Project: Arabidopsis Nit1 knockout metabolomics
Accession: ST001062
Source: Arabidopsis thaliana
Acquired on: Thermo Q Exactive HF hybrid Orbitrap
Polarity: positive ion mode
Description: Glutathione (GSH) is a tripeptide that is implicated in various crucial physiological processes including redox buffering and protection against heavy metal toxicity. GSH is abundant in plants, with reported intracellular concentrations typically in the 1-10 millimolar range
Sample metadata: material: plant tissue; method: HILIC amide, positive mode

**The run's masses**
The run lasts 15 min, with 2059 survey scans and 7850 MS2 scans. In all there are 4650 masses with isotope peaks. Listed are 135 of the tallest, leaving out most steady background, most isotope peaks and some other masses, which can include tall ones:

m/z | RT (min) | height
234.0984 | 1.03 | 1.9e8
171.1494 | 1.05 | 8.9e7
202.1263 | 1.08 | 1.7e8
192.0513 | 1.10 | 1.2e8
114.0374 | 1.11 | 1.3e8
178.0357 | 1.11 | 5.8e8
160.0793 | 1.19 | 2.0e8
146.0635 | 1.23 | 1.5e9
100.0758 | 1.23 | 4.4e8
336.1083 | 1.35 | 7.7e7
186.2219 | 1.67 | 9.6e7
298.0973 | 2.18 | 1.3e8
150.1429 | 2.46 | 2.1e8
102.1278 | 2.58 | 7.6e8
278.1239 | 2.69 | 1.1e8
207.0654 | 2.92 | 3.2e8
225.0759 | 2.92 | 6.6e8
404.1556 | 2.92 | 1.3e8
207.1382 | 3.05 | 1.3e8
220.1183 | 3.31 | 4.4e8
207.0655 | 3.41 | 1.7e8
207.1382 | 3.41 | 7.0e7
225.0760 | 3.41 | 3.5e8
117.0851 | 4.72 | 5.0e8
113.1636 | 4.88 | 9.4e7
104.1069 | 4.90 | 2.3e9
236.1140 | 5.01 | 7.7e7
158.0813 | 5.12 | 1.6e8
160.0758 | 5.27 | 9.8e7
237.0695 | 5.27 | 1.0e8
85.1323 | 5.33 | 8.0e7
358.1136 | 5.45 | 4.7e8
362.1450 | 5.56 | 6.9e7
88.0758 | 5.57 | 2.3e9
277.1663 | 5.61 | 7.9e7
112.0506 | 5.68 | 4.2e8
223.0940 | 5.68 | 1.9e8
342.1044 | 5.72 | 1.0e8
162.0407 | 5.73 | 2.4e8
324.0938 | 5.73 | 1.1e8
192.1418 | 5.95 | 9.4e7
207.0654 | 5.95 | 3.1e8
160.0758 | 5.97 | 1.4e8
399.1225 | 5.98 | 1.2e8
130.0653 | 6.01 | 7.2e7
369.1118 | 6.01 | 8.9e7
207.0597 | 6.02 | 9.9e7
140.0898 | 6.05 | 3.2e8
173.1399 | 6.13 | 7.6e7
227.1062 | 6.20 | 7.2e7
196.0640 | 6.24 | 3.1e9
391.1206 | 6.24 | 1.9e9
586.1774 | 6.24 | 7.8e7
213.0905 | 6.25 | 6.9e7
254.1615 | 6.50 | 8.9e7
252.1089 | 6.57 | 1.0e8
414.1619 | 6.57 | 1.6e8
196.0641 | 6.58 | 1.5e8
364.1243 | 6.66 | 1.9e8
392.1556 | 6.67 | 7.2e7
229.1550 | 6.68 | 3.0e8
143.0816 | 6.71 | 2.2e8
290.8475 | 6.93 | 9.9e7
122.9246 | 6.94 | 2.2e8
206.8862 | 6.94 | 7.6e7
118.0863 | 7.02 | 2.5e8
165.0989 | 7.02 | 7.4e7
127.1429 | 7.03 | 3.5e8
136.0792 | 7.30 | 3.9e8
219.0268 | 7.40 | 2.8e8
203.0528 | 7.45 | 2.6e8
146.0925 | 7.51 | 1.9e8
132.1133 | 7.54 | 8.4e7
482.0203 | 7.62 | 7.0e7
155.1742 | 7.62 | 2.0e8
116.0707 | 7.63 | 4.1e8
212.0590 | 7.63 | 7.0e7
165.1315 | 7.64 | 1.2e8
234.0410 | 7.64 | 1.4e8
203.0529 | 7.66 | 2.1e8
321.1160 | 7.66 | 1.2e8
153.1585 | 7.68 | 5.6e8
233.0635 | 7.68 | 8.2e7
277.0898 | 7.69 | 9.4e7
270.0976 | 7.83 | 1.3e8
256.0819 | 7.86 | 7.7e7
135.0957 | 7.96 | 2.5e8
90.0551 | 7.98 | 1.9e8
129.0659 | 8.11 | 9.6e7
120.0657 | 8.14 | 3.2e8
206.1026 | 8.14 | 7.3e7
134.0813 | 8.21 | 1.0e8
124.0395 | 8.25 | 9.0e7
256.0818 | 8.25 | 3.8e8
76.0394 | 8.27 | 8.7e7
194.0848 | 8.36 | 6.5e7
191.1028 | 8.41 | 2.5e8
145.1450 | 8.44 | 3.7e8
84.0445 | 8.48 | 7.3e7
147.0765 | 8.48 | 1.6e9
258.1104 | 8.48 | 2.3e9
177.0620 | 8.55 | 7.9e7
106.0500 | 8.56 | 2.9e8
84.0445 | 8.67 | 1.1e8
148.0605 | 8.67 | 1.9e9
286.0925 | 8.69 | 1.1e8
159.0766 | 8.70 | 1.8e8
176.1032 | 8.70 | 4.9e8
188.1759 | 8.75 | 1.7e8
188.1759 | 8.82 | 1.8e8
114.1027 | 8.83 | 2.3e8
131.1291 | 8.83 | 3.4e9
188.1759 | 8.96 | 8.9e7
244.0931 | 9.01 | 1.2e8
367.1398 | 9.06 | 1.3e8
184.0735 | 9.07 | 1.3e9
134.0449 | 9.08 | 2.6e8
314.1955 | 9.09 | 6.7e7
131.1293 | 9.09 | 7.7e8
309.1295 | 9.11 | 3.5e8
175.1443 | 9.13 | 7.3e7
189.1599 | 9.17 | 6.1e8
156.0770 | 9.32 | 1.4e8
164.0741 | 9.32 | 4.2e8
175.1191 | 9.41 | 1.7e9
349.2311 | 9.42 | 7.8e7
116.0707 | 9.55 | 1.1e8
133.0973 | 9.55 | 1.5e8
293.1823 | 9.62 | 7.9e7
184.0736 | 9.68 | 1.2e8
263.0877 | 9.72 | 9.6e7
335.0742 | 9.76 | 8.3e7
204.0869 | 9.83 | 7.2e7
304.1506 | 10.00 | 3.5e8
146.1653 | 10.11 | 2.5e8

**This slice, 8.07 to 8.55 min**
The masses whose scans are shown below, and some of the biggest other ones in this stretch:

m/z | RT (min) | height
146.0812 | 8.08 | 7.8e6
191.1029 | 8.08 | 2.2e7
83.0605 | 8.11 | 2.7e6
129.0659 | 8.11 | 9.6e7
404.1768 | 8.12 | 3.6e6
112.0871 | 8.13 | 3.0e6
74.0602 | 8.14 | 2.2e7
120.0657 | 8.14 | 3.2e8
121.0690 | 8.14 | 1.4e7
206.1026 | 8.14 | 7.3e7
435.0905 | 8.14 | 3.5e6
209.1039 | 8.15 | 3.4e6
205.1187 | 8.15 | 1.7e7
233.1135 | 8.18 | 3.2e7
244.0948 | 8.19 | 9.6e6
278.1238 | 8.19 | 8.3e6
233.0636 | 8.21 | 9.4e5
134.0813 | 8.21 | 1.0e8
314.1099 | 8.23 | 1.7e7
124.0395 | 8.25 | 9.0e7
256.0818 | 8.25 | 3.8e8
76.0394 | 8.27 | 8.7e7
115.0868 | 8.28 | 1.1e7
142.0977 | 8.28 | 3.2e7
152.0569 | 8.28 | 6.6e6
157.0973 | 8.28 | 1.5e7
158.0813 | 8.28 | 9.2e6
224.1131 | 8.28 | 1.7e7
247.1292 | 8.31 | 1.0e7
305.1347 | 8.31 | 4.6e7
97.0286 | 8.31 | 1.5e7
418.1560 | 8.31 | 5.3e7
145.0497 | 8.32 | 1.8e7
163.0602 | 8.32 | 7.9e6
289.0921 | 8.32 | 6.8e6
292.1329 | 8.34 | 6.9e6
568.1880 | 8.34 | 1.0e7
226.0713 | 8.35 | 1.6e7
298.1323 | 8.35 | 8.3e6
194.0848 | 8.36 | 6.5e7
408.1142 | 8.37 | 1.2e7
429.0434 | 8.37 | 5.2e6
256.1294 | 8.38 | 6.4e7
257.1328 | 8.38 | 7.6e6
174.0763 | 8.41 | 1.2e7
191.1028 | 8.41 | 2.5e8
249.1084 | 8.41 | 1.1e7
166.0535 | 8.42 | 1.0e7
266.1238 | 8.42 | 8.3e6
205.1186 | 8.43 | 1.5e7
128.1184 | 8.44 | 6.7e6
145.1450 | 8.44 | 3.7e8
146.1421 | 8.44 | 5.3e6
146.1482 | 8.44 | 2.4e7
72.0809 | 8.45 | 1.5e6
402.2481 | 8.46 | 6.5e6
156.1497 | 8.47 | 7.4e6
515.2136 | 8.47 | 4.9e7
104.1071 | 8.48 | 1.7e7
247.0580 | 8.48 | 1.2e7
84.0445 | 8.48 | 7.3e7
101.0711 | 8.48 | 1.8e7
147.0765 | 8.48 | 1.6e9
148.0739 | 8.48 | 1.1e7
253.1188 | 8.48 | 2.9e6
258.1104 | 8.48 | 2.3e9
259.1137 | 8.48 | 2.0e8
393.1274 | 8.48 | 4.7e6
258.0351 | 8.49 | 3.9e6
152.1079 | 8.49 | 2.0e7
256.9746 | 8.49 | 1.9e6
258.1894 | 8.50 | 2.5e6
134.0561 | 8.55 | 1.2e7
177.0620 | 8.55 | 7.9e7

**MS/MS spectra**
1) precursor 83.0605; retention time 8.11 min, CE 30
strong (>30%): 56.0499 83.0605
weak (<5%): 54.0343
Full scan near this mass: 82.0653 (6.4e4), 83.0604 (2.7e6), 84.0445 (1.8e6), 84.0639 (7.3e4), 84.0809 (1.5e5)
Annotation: [M+H]+ of C4H6N2; a weak lead is Fomepizole, Cc1cn[nH]c1 or something close to it. (p = 0.50). Class: Azoles.
Peak assignments: 56.0499 C3H6N+ (HCN lost) | 83.0605 C4H7N2+ precursor
Ranked candidates for C4H6N2 [M+H]+: Fomepizole, Cc1cn[nH]c1: 0.40 | 4-methylimidazole, Cc1cnc[nH]1: 0.05 | not listed: 0.55

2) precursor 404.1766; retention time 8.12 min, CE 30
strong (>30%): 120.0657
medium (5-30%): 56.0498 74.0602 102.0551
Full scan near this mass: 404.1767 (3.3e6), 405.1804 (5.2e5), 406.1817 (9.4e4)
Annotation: Best ion formula, uncertain: C14H30NO12+. (p = 0.67). Class: Carboxylic acids and derivatives.
Peak assignments: 56.0498 C3H6N+ | 74.0602 C3H8NO+ | 102.0551 C4H8NO2+ | 120.0657 C4H10NO3+

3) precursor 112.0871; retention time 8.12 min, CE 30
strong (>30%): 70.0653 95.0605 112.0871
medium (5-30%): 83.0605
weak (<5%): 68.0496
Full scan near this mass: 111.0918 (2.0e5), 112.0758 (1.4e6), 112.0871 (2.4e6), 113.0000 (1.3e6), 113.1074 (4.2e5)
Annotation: Likely Histamine, NCCc1c[nH]cn1 (C5H9N3, [M+H]+). (p = 0.80).
Peak assignments: 70.0653 C4H8N+ (CH2N2 lost) | 83.0605 C4H7N2+ (CH3N lost) | 95.0605 C5H7N2+ (NH3 lost) | 112.0871 C5H10N3+ precursor
Ranked candidates for C5H9N3 [M+H]+: Histamine, NCCc1c[nH]cn1: 0.80 | not listed: 0.20

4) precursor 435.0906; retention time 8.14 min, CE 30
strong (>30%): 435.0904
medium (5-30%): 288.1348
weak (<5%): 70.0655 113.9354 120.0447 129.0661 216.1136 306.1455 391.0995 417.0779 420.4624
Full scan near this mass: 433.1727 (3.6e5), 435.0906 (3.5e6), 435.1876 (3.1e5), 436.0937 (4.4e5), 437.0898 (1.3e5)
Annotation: Precursor loses CO2 to 391.0995. Fragments with one fitting formula: 129.0661 C5H9N2O2+, 70.0655 C4H8N+. Formula: undetermined. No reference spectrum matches.

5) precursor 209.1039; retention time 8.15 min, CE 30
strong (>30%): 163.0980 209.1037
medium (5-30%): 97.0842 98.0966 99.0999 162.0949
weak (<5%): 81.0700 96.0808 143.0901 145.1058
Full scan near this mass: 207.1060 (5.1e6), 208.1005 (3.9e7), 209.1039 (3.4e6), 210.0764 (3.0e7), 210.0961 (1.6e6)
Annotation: Composition C8H18NO3S+; not identified further. What was isolated is the M+1 isotope of that ion.

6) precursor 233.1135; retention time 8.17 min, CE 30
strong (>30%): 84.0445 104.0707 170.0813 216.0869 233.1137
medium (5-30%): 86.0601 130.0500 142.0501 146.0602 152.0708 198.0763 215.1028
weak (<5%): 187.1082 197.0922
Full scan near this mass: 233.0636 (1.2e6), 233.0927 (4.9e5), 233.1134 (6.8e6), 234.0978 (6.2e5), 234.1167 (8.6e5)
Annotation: [M+H]+ of C9H16N2O5; best candidate, uncertain: CC(CNC(=O)CCC(N)C(=O)O)C(=O)O. (p = 0.55). Class: Carboxylic acids and derivatives.
Peak assignments: 84.0445 C4H6NO+ (C5H11NO4 lost) | 86.0601 C4H8NO+ (C5H9NO4 lost) | 104.0707 C4H10NO2+ (C5H7NO3 lost) | 130.0500 C5H8NO3+ (C4H9NO2 lost) | 142.0501 C6H8NO3+ (C3H9NO2 lost) | 152.0708 C8H10NO2+ | 170.0813 C8H12NO3+ (CH5NO2 lost) | 198.0763 C9H12NO4+ (H2O + NH3 lost) | 215.1028 C9H15N2O4+ (H2O lost) | 216.0869 C9H14NO5+ (NH3 lost) | 233.1137 C9H17N2O5+ precursor
Ranked candidates for C9H16N2O5 [M+H]+: CC(CNC(=O)CCC(N)C(=O)O)C(=O)O: 0.55 | gamma-Glutamyl-GABA, NC(CCC(=O)NCCCC(=O)O)C(=O)O: 0.14 | not listed: 0.31

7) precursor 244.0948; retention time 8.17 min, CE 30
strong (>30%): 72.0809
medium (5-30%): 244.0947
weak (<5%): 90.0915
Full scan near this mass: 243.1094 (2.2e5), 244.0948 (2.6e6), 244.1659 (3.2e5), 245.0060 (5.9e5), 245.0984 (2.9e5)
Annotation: [M+H]+ of C7H18NO6P; best candidate, uncertain: CN(C)CCOP(=O)(O)OCC(O)CO. (p = 0.53). Class: Organic phosphoric acids and derivatives.
Peak assignments: 72.0809 C4H10N+ (C3H9O6P lost) | 90.0915 C4H12NO+ (C3H7O5P lost) | 244.0947 C7H19NO6P+ precursor
Ranked candidates for C7H18NO6P [M+H]+: CN(C)CCOP(=O)(O)OCC(O)CO: 0.53 | not listed: 0.47

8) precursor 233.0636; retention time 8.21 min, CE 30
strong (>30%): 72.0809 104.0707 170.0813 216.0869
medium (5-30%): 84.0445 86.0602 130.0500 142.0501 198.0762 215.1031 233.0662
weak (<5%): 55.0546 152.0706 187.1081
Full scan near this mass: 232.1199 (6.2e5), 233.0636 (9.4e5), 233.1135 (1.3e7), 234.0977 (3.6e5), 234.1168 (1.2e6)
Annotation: Fragments with one fitting formula: 142.0501 C6H8NO3+, 130.0500 C5H8NO3+, 86.0602 C4H8NO+, 84.0445 C4H6NO+. Formula: undetermined. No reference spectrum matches. The spectrum may be mixed.

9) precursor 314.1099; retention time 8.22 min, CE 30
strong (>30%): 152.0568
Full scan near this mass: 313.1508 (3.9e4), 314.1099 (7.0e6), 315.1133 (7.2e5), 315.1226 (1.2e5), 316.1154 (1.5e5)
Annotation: Composition C11H16N5O6+; not identified further. A better scan would help confirm this. (p = 0.92).
Peak assignments: 152.0568 C5H6N5O+ (C6H10O5 lost)

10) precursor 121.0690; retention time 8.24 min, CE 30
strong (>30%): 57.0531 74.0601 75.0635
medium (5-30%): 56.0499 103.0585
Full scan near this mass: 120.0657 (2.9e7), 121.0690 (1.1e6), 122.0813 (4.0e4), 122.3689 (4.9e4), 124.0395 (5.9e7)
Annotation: Composition C4H10NO3+; not identified further. What was isolated is the M+1 isotope of that ion.

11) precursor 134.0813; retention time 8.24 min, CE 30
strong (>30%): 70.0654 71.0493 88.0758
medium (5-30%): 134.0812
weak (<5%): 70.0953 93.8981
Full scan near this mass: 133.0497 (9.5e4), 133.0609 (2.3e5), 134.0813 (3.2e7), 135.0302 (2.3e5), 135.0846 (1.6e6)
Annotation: Likely NC(CCCO)C(=O)O (C5H11NO3, [M+H]+). (p = 0.74). Class: Carboxylic acids and derivatives.
Peak assignments: 70.0654 C4H8N+ (CH2O2 + H2O lost) | 71.0493 C4H7O+ (CH5NO2 lost) | 88.0758 C4H10NO+ (CH2O2 lost) | 134.0812 C5H12NO3+ precursor
Ranked candidates for C5H11NO3 [M+H]+: NC(CCCO)C(=O)O: 0.74 | not listed: 0.26

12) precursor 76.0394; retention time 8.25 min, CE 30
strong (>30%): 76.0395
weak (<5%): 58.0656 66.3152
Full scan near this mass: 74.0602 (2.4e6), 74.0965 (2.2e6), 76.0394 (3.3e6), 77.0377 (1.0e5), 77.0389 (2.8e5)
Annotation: Best ion formula, uncertain: C2H6NO2+. A better scan would help confirm this.

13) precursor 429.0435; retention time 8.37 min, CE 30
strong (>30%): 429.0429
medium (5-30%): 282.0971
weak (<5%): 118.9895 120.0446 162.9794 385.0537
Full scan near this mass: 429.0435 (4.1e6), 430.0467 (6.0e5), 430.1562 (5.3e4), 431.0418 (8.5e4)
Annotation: Composition C15H18KO12+; not identified further. Another ion of the same compound would help confirm this.

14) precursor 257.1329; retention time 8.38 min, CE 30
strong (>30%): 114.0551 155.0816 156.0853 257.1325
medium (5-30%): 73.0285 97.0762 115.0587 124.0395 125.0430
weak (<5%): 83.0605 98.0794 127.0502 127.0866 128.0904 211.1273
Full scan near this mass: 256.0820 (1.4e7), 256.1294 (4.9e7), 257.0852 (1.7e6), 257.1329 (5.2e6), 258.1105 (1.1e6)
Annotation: Composition C11H18N3O4+; not identified further. (p = 0.94) Class: Carboxylic acids and derivatives. What was isolated is the M+1 isotope of that ion.

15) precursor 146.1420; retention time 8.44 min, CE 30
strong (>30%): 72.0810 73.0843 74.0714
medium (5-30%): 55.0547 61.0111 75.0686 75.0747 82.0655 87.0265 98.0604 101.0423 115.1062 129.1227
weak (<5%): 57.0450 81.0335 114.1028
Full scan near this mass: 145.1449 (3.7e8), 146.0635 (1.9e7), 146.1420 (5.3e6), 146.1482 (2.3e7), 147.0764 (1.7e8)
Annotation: Fragments with one fitting formula: 74.0714 C2H8N3+, 72.0810 C4H10N+. Formula: undetermined. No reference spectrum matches. The spectrum may be mixed.

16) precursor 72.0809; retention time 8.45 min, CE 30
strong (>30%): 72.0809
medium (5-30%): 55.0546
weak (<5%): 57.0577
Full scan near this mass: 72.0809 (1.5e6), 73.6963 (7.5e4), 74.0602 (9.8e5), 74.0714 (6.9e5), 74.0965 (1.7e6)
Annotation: Composition C4H10N+; not identified further. (p = 1.00).
Peak assignments: 55.0546 C4H7+ (NH3 lost) | 72.0809 C4H10N+ precursor

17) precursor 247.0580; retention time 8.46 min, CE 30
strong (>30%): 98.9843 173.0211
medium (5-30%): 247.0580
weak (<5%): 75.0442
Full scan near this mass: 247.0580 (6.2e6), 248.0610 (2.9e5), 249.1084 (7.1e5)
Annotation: Likely glycero-3-phospho-(1'-glycerol), O=P(O)(OCC(O)CO)OCC(O)CO (C6H15O8P, [M+H]+). (p = 0.72).
Peak assignments: 75.0442 C3H7O2+ (C3H9O6P lost) | 98.9843 H4O4P+ (C6H12O4 lost) | 173.0211 C3H10O6P+ (C3H6O2 lost) | 247.0580 C6H16O8P+ precursor
Ranked candidates for C6H15O8P [M+H]+: glycero-3-phospho-(1'-glycerol), O=P(O)(OCC(O)CO)OCC(O)CO: 0.72 | O=P(O)(OCC(O)CO)OC(CO)CO: 0.04 | not listed: 0.24

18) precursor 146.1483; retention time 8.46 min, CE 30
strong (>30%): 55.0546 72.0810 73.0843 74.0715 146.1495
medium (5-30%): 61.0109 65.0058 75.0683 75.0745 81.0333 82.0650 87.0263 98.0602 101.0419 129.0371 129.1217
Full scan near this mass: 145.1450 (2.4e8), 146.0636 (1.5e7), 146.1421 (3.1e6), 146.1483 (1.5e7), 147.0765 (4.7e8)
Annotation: Composition C6H17N4+; not identified further. What was isolated is the M+1 isotope of that ion. The spectrum may be mixed.

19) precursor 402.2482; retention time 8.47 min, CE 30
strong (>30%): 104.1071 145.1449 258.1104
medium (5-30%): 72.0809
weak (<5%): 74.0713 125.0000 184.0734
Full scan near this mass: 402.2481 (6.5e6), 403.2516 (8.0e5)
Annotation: Fragments with one fitting formula: 145.1449 C6H17N4+, 104.1071 C5H14NO+, 72.0809 C4H10N+. Ranked ion formulas (unconfirmed): C19H33N5NaO3+, score 0.14. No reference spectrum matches.

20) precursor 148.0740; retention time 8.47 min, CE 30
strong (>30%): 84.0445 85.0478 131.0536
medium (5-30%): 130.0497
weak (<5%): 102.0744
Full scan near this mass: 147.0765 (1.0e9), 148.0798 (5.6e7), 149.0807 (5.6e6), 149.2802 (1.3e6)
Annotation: Fragments with one fitting formula: 84.0445 C4H6NO+. Formula: undetermined. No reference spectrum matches. The spectrum may be mixed.

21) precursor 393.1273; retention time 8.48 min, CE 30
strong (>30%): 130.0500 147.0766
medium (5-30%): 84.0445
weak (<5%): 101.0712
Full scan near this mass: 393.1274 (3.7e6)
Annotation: Ranked ion formulas (unconfirmed): C22H21N2O3S+, score 0.67. Top candidate: [M+H]+ of C22H20N2O3S. Under C22H21N2O3S+: assigned product ions: 147.0766 C5H11N2O3+, 130.0500 C5H8NO3+, 84.0445 C4H6NO+. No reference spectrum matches.

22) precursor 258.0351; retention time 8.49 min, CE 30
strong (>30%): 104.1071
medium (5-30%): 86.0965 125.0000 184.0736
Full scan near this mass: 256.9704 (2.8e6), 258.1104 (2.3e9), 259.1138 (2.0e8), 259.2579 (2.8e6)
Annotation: Formula: undetermined. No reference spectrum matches. The spectrum may be mixed.

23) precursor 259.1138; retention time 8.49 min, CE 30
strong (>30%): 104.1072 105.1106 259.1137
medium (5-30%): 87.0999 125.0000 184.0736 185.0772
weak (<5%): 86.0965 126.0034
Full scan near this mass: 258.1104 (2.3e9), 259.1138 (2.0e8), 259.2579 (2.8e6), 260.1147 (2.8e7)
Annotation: Composition C8H21NO6P+; not identified further. What was isolated is the M+1 isotope of that ion.

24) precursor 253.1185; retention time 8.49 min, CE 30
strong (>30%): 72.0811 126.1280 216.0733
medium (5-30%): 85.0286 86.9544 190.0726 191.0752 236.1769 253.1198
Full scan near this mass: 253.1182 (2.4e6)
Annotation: Fragments with one fitting formula: 126.1280 C8H16N+, 85.0286 C4H5O2+, 72.0811 C4H10N+. Formula: undetermined. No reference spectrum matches.

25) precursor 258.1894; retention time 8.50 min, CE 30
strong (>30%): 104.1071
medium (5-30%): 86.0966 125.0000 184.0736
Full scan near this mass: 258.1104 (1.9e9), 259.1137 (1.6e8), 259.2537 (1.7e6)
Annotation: Fragments with one fitting formula: 104.1071 C5H14NO+, 86.0966 C5H12N+. Ranked ion formulas (unconfirmed): C14H28NOS+, score 0.32. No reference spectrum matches. The spectrum may be mixed.

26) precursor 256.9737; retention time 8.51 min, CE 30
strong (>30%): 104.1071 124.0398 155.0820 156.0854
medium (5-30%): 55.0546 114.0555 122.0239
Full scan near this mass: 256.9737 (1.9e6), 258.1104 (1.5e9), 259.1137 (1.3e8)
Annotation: Fragments with one fitting formula: 55.0546 C4H7+. Formula: undetermined. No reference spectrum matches.

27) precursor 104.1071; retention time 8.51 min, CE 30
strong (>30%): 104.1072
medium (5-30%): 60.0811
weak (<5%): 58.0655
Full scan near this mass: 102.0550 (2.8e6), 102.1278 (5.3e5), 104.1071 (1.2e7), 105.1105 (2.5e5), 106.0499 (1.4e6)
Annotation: Composition C5H14NO+; not identified further. (p = 1.00). Class: Organonitrogen compounds. May be an in-source fragment.
Peak assignments: 58.0655 C3H8N+ (C2H6O lost) | 60.0811 C3H10N+ (C2H4O lost) | 104.1072 C5H14NO+ precursor

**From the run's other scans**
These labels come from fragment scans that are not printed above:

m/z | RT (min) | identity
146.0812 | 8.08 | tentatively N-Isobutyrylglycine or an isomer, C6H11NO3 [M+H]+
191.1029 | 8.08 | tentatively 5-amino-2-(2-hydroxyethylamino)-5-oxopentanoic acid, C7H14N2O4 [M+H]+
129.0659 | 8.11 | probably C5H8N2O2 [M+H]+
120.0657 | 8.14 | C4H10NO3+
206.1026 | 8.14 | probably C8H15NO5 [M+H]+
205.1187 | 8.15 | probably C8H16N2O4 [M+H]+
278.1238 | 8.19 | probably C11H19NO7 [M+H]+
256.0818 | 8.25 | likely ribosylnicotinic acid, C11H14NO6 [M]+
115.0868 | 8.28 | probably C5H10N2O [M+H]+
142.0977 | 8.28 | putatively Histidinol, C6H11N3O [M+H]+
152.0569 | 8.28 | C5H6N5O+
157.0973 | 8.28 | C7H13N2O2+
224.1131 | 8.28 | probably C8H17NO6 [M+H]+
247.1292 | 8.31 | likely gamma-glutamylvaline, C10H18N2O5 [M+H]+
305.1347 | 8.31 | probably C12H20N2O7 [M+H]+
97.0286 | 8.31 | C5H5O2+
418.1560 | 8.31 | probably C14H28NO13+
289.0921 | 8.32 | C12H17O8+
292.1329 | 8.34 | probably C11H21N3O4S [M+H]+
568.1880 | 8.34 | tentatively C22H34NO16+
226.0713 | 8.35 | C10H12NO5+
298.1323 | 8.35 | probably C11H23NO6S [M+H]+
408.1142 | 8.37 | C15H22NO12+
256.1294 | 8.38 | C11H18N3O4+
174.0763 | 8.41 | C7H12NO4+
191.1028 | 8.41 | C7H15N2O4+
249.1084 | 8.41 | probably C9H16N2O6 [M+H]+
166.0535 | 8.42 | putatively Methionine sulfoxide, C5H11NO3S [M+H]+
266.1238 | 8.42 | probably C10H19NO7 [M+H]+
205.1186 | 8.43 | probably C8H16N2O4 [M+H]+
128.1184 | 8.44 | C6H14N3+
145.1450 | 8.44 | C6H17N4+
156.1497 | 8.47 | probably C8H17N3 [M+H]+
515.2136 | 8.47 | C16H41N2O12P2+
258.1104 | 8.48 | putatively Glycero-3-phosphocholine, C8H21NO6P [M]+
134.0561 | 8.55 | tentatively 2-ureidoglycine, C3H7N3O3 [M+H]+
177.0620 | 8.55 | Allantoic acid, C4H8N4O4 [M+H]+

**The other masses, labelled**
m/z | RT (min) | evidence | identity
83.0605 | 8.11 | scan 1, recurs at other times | tentatively Fomepizole or an isomer, C4H6N2 [M+H]+ (perhaps background, or a peak's tail)
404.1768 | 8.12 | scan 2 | tentatively C14H30NO12+
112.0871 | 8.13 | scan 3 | likely Histamine, C5H9N3 [M+H]+
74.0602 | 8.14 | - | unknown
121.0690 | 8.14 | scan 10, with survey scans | probably an isotope peak of 120.0657
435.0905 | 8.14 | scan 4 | unknown
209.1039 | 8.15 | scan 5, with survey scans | probably an isotope peak of 206.1026
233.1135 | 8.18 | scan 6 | tentatively CC(CNC(=O)CCC(N)C(=O)O)C(=O)O, C9H16N2O5 [M+H]+
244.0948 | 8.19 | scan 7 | tentatively CN(C)CCOP(=O)(O)OCC(O)CO, C7H18NO6P [M+H]+
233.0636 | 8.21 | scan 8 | unknown
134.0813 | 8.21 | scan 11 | likely NC(CCCO)C(=O)O, C5H11NO3 [M+H]+
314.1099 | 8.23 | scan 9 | probably C11H16N5O6+
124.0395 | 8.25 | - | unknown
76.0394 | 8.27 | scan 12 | tentatively C2H6NO2+
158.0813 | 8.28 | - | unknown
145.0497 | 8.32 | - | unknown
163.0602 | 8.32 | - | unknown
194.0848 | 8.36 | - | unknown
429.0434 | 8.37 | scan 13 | probably C15H18KO12+
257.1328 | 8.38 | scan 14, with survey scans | probably an isotope peak of 256.1294
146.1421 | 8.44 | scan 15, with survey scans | probably an isotope peak of 145.1450
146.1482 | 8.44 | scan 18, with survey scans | probably an isotope peak of 145.1450
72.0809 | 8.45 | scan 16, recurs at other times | C4H10N+ (perhaps background, or a peak's tail)
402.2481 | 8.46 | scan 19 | unknown
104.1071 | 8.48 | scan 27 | C5H14NO+
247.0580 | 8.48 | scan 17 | likely glycero-3-phospho-(1'-glycerol), C6H15O8P [M+H]+
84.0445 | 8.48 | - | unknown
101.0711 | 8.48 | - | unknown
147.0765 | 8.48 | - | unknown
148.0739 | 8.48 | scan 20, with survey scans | probably an isotope peak of 147.0765
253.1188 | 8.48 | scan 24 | unknown
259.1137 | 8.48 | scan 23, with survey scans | probably an isotope peak of 258.1104
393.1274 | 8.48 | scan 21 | unknown
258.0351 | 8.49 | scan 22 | unknown
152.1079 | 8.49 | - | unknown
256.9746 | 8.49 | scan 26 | unknown
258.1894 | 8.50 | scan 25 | unknown